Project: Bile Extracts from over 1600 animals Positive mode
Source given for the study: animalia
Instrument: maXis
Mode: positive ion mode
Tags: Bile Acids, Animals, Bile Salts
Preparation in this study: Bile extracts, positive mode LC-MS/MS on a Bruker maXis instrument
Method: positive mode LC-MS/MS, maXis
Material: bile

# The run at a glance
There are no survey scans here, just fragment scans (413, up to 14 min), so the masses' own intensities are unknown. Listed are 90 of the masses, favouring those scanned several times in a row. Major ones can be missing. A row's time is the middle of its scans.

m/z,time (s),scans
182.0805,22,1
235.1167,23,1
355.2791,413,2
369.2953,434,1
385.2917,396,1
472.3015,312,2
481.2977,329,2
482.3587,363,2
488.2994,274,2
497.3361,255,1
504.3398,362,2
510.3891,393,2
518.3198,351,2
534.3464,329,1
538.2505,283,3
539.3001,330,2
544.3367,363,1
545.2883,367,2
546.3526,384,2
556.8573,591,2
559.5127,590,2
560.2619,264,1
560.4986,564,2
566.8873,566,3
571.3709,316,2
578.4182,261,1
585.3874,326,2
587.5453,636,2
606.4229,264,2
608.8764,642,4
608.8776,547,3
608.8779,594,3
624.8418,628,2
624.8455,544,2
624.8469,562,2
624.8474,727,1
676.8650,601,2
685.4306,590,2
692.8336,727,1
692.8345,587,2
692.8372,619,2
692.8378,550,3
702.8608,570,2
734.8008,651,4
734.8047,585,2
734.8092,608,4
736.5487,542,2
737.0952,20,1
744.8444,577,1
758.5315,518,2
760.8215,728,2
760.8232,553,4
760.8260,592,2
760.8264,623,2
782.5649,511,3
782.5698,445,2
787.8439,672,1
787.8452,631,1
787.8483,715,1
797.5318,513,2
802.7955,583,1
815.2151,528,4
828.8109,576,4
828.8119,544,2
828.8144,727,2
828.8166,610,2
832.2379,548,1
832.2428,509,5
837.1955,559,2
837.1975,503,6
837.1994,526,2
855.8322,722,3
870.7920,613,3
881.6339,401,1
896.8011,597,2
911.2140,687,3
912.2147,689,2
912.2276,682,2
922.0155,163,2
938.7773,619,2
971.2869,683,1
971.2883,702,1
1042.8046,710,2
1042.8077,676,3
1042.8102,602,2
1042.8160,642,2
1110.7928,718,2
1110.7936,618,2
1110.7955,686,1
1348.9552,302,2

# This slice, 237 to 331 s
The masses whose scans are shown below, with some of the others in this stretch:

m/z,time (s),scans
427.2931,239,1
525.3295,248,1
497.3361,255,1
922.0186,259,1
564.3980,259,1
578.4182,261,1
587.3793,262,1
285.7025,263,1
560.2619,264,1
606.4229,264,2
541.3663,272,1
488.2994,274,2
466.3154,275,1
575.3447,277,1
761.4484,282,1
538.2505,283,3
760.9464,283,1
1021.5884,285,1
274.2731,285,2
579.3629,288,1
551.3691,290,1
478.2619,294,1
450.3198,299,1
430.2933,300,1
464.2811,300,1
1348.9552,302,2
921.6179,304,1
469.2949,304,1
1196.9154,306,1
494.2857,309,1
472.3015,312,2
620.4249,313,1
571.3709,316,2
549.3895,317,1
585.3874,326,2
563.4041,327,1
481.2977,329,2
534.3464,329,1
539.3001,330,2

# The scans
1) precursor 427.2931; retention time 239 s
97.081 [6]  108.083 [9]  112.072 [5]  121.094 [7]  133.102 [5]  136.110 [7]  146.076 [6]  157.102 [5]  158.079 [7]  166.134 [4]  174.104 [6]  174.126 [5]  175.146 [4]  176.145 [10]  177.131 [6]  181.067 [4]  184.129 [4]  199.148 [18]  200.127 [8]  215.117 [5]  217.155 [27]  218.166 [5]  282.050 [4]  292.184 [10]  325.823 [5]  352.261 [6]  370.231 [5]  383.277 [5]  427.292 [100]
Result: Losses from the precursor: C2H5NO2 to 352.261. Tentative composition C26H39N2O3+. This ion alone may not settle the call.

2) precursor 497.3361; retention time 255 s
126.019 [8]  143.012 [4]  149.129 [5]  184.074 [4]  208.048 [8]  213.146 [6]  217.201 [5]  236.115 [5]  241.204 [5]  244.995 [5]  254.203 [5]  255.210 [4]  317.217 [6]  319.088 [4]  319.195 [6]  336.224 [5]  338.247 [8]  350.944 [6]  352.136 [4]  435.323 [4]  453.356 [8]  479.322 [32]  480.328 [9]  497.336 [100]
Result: Fragments with one fitting formula: 126.019 C5H4NO3+. Formula candidates: C23H50N2O7P+ 0.08.

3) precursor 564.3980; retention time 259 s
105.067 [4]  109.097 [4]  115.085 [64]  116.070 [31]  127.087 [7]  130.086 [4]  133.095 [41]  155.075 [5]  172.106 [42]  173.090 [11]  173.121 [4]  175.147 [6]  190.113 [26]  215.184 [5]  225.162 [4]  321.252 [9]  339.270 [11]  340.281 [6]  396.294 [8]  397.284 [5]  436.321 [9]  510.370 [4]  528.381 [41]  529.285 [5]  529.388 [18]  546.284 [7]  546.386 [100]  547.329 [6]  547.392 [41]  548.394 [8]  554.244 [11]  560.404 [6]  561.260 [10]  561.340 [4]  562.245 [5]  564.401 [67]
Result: Losses from the precursor: H2O to 546.386, 2 H2O to 528.381. Tentative composition C31H54N3O6+.

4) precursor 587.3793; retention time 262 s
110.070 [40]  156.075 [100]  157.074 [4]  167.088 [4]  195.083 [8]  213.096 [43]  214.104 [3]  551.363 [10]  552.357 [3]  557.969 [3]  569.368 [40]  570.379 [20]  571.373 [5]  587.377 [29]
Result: Losses from the precursor: H2O to 569.368. Ion C32H51N4O6+, likely [M+H]+ of C32H50N4O6; structure open. Class: Steroids and steroid derivatives.
Structure candidates for C32H50N4O6 [M+H]+, most likely first: 0.11 CC(CCC(=O)NCC(=O)NC(Cc1cnc[nH]1)C(=O)O)C1CCC2C3CC(O)C4CC(O)CCC4(C)C3CCC12C (in silico); 0.08 CC(CCC(=O)NCC(=O)NC(Cc1cnc[nH]1)C(=O)O)C1CCC2C3C(O)CC4CC(O)CCC4(C)C3CCC12C (in silico); 0.81 none of these

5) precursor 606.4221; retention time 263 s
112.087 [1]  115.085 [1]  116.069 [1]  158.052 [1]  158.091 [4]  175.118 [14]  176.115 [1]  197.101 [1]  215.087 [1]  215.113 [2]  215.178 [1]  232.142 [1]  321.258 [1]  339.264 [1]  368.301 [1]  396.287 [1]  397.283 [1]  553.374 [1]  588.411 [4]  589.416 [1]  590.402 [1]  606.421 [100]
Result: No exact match. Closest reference: Arg-DCA, CC(CCC(=O)NC(CCCN=C(N)N)C(=O)O)C1CCC2C3CCC4CC(O)CCC4(C)C3CC(O)C12C ([M+H]+ 549.4010), shifted by +57.0215 (+C2H3NO). 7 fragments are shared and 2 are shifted. Ion C32H56N5O6+, neutral C32H55N5O6. The link is tentative.

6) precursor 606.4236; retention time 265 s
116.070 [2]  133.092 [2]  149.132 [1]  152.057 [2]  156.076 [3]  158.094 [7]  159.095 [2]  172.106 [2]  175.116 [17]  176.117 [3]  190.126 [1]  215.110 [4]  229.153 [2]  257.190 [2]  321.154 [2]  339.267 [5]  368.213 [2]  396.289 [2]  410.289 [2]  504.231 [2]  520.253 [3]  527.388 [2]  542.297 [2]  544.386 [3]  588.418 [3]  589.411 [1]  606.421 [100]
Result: Ion C32H56N5O6+, likely [M+H]+ of C32H55N5O6; structure open.

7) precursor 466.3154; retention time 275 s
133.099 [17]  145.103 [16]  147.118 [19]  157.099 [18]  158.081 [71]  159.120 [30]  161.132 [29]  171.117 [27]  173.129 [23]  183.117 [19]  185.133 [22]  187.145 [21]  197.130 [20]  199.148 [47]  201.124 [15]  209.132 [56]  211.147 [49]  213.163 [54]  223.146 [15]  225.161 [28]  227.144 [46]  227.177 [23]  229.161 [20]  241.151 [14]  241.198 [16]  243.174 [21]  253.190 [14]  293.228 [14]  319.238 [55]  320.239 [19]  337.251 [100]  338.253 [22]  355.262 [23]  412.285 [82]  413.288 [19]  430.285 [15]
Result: C26H43NO6, [M+H]+: glycocholic acid or an isomer (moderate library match). CC(CCC(=O)NCC(=O)O)C1CCC2C3C(O)CC4CC(O)CCC4(C)C3CC(O)C12C. (Lipids and lipid-like molecules / Steroids and steroid derivatives)

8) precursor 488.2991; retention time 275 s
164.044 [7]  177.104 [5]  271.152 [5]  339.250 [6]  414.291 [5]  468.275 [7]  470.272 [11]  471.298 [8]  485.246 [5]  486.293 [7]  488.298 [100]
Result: Comes out with scan 7, and together they fit one molecule, C26H43NO6, as [M+H]+ there and [M+Na]+ here. That would make the ion C26H43NNaO6+.

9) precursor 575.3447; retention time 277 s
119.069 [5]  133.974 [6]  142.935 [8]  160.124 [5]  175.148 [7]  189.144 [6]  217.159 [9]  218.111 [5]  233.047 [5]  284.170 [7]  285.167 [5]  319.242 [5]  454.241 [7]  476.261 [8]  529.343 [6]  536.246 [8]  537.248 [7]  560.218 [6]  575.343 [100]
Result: Losses from the precursor: CH2O2 to 529.343. [M+H]+ of C29H51NO8S; probably CC(CCC(O)C(C)C(=O)NCCS(=O)(=O)O)C1CCC2C3C(O)CC4CC(O)CCC4(C)C3CC(O)C12C or a near isomer. Class: Steroids and steroid derivatives. What was isolated is the M+1 isotope of that ion.

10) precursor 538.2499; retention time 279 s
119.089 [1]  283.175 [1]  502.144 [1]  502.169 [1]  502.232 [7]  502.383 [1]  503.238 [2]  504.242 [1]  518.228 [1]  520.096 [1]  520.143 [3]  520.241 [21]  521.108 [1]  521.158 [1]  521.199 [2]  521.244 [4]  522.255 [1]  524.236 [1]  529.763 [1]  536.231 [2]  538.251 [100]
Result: Losses from the precursor: H2O to 520.241, 2 H2O to 502.232. Formula candidates: C23H40NO13+ 0.59. If right, neutral C23H39NO13, [M+H]+.

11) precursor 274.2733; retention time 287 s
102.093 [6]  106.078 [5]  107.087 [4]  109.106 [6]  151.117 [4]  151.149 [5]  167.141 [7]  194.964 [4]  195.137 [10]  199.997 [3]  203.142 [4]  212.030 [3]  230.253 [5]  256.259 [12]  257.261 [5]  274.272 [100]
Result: Ion formula C16H36NO2+; adduct and structure open. A better scan would help confirm this.

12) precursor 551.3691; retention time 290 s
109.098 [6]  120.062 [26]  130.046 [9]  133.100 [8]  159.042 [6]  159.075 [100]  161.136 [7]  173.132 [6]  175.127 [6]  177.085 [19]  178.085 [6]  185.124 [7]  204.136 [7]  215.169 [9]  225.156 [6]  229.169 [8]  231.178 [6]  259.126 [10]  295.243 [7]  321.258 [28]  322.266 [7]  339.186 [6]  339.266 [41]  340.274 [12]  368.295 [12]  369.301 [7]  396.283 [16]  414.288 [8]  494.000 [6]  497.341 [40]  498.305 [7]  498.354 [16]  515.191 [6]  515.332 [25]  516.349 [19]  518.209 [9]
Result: Ion formula C30H51N2O7+; adduct and structure open. Class: Steroids and steroid derivatives.

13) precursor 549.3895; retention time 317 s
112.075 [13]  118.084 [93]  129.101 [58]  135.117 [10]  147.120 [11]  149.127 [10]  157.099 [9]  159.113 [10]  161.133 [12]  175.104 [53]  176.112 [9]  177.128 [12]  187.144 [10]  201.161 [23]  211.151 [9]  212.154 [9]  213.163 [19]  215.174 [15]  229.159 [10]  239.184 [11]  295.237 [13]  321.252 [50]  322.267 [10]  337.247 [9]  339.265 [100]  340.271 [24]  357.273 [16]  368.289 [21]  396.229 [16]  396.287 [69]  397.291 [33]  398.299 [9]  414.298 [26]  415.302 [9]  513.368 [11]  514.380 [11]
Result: Ion C31H53N2O6+, likely [M+H]+ of C31H52N2O6; structure open. Class: Steroids and steroid derivatives.
Structure candidates for C31H52N2O6 [M+H]+, most likely first: 0.08 CC(C)C(NC(=O)CNC(=O)CCC(C)C1CCC2C3C(O)CC4CC(O)CCC4(C)C3CCC12C)C(=O)O (in silico); 0.03 CC(C)C(NC(=O)CNC(=O)CCC(C)C1CCC2C3CC(O)C4CC(O)CCC4(C)C3CCC12C)C(=O)O (in silico); 0.89 none of these

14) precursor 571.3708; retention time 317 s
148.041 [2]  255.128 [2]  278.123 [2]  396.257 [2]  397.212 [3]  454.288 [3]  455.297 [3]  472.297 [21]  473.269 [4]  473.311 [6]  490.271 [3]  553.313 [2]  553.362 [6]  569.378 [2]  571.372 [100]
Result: Elutes with scan 13, and together they fit one molecule, C31H52N2O6, as [M+H]+ there and [M+Na]+ here. That would make the ion C31H52N2NaO6+.
Structure candidates for C31H52N2O6 [M+Na]+, most likely first: 0.13 CC(C)C(NC(=O)CNC(=O)CCC(C)C1CCC2C3CCC4CC(O)CCC4(C)C3CC(O)C12C)C(=O)O (in silico); 0.05 CC(C)C(NC(=O)CNC(=O)CCC(C)C1CCC2C3C(O)CC4CC(O)CCC4(C)C3CCC12C)C(=O)O (in silico); 0.03 CC(C)C(NC(=O)CNC(=O)CCC(C)C1CCC2C3CC(O)C4CC(O)CCC4(C)C3CCC12C)C(=O)O (in silico); 0.79 none of these

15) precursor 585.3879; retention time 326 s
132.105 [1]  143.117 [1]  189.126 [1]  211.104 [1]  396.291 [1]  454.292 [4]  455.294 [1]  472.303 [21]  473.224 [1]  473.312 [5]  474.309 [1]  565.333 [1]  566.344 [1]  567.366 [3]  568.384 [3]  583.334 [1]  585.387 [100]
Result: Ion C32H54N2NaO6+, likely [M+Na]+ of C32H54N2O6; structure open. Class: Steroids and steroid derivatives. A better scan would help confirm this.

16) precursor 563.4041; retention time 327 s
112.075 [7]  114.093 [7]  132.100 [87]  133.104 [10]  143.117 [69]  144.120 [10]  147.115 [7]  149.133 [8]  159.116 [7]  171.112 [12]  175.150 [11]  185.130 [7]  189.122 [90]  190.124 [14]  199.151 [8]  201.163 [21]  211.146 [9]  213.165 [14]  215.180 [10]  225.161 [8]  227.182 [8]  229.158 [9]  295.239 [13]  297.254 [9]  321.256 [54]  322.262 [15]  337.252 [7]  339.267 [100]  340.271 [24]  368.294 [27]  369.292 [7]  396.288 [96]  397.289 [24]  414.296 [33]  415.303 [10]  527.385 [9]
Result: Comes out with scan 15, and together they fit one molecule, C32H54N2O6, as [M+Na]+ there and [M+H]+ here. The ion is then C32H55N2O6+.
Structure candidates for C32H54N2O6 [M+H]+, most likely first: 0.07 CCC(C)C(NC(=O)CNC(=O)CCC(C)C1CCC2C3CCC4CC(O)CCC4(C)C3CC(O)C12C)C(=O)O (in silico); 0.03 CC(C)CC(NC(=O)CNC(=O)CCC(C)C1CCC2C3CCC4CC(O)CCC4(C)C3CC(O)C12C)C(=O)O (in silico); 0.90 none of these

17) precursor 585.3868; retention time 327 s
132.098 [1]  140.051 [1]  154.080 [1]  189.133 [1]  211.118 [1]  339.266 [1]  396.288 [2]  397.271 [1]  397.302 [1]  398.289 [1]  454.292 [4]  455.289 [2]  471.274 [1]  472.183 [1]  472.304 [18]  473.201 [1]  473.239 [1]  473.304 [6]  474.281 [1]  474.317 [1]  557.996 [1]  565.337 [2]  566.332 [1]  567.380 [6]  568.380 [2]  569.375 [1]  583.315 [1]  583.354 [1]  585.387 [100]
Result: Ion C32H54N2NaO6+, likely [M+Na]+ of C32H54N2O6; structure open. Class: Steroids and steroid derivatives.

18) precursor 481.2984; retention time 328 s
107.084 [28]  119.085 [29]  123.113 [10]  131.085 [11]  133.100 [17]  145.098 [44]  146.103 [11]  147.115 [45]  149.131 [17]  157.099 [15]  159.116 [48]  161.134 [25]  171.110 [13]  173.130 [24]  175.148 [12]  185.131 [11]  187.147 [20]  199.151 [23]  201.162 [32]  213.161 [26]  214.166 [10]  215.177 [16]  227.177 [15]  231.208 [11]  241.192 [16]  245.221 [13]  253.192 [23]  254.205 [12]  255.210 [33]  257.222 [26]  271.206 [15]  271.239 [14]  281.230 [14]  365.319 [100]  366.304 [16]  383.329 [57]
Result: Ion C27H45O5S+, likely [M+H-2H2O]+ of C27H48O7S; structure open. Class: Steroids and steroid derivatives.

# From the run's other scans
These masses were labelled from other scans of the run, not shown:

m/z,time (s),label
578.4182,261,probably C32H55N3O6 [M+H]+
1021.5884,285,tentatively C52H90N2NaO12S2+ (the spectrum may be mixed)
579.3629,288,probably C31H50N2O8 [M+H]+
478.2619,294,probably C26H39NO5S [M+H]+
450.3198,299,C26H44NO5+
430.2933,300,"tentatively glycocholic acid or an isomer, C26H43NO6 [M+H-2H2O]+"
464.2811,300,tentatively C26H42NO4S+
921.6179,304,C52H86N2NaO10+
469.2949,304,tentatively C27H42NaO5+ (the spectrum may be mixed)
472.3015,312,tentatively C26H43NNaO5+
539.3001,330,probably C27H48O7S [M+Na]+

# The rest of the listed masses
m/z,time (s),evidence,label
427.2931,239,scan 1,tentatively C26H39N2O3+
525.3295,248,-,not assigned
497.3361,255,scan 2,not assigned
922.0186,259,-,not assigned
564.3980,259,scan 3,tentatively C31H54N3O6+
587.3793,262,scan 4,probably C32H50N4O6 [M+H]+
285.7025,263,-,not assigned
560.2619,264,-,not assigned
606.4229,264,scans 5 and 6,probably C32H55N5O6 [M+H]+
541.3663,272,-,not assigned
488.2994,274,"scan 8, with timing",probably [M+Na]+ of the molecule that gives 466.3154 (tentatively glycocholic acid or an isomer)
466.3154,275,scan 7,"tentatively glycocholic acid or an isomer, C26H43NO6 [M+H]+"
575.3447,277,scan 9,perhaps an isotope peak of C29H52NO8S+
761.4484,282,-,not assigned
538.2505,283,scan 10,not assigned
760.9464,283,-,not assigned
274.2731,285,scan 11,probably C16H36NO2+
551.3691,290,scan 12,C30H51N2O7+
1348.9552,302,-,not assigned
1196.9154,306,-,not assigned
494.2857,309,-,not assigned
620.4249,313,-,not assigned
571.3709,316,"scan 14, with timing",probably [M+Na]+ of the molecule that gives 549.3895 (C31H52N2O6)
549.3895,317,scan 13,probably C31H52N2O6 [M+H]+
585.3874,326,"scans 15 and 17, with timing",probably [M+Na]+ of the molecule that gives 563.4041 (C32H54N2O6)
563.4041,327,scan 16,probably C32H54N2O6 [M+H]+
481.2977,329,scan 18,probably C27H48O7S [M+H-2H2O]+
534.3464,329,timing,probably [M+NH4]+ of the molecule that gives 539.3001 (C27H48O7S)

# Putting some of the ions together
- At 275 s, 2 masses probably come from one molecule, tentatively glycocholic acid or an isomer (C26H43NO6): 466.3154 [M+H]+ and 488.2994 [M+Na]+.
- At 317 s, 2 masses probably come from one molecule, C31H52N2O6: 549.3895 [M+H]+ and 571.3709 [M+Na]+.
- At 327 s, 2 masses probably come from one molecule, C32H54N2O6: 563.4041 [M+H]+ and 585.3874 [M+Na]+.
- At 330 s, 2 masses probably come from one molecule, C27H48O7S: 539.3001 [M+Na]+ and 534.3464 [M+NH4]+.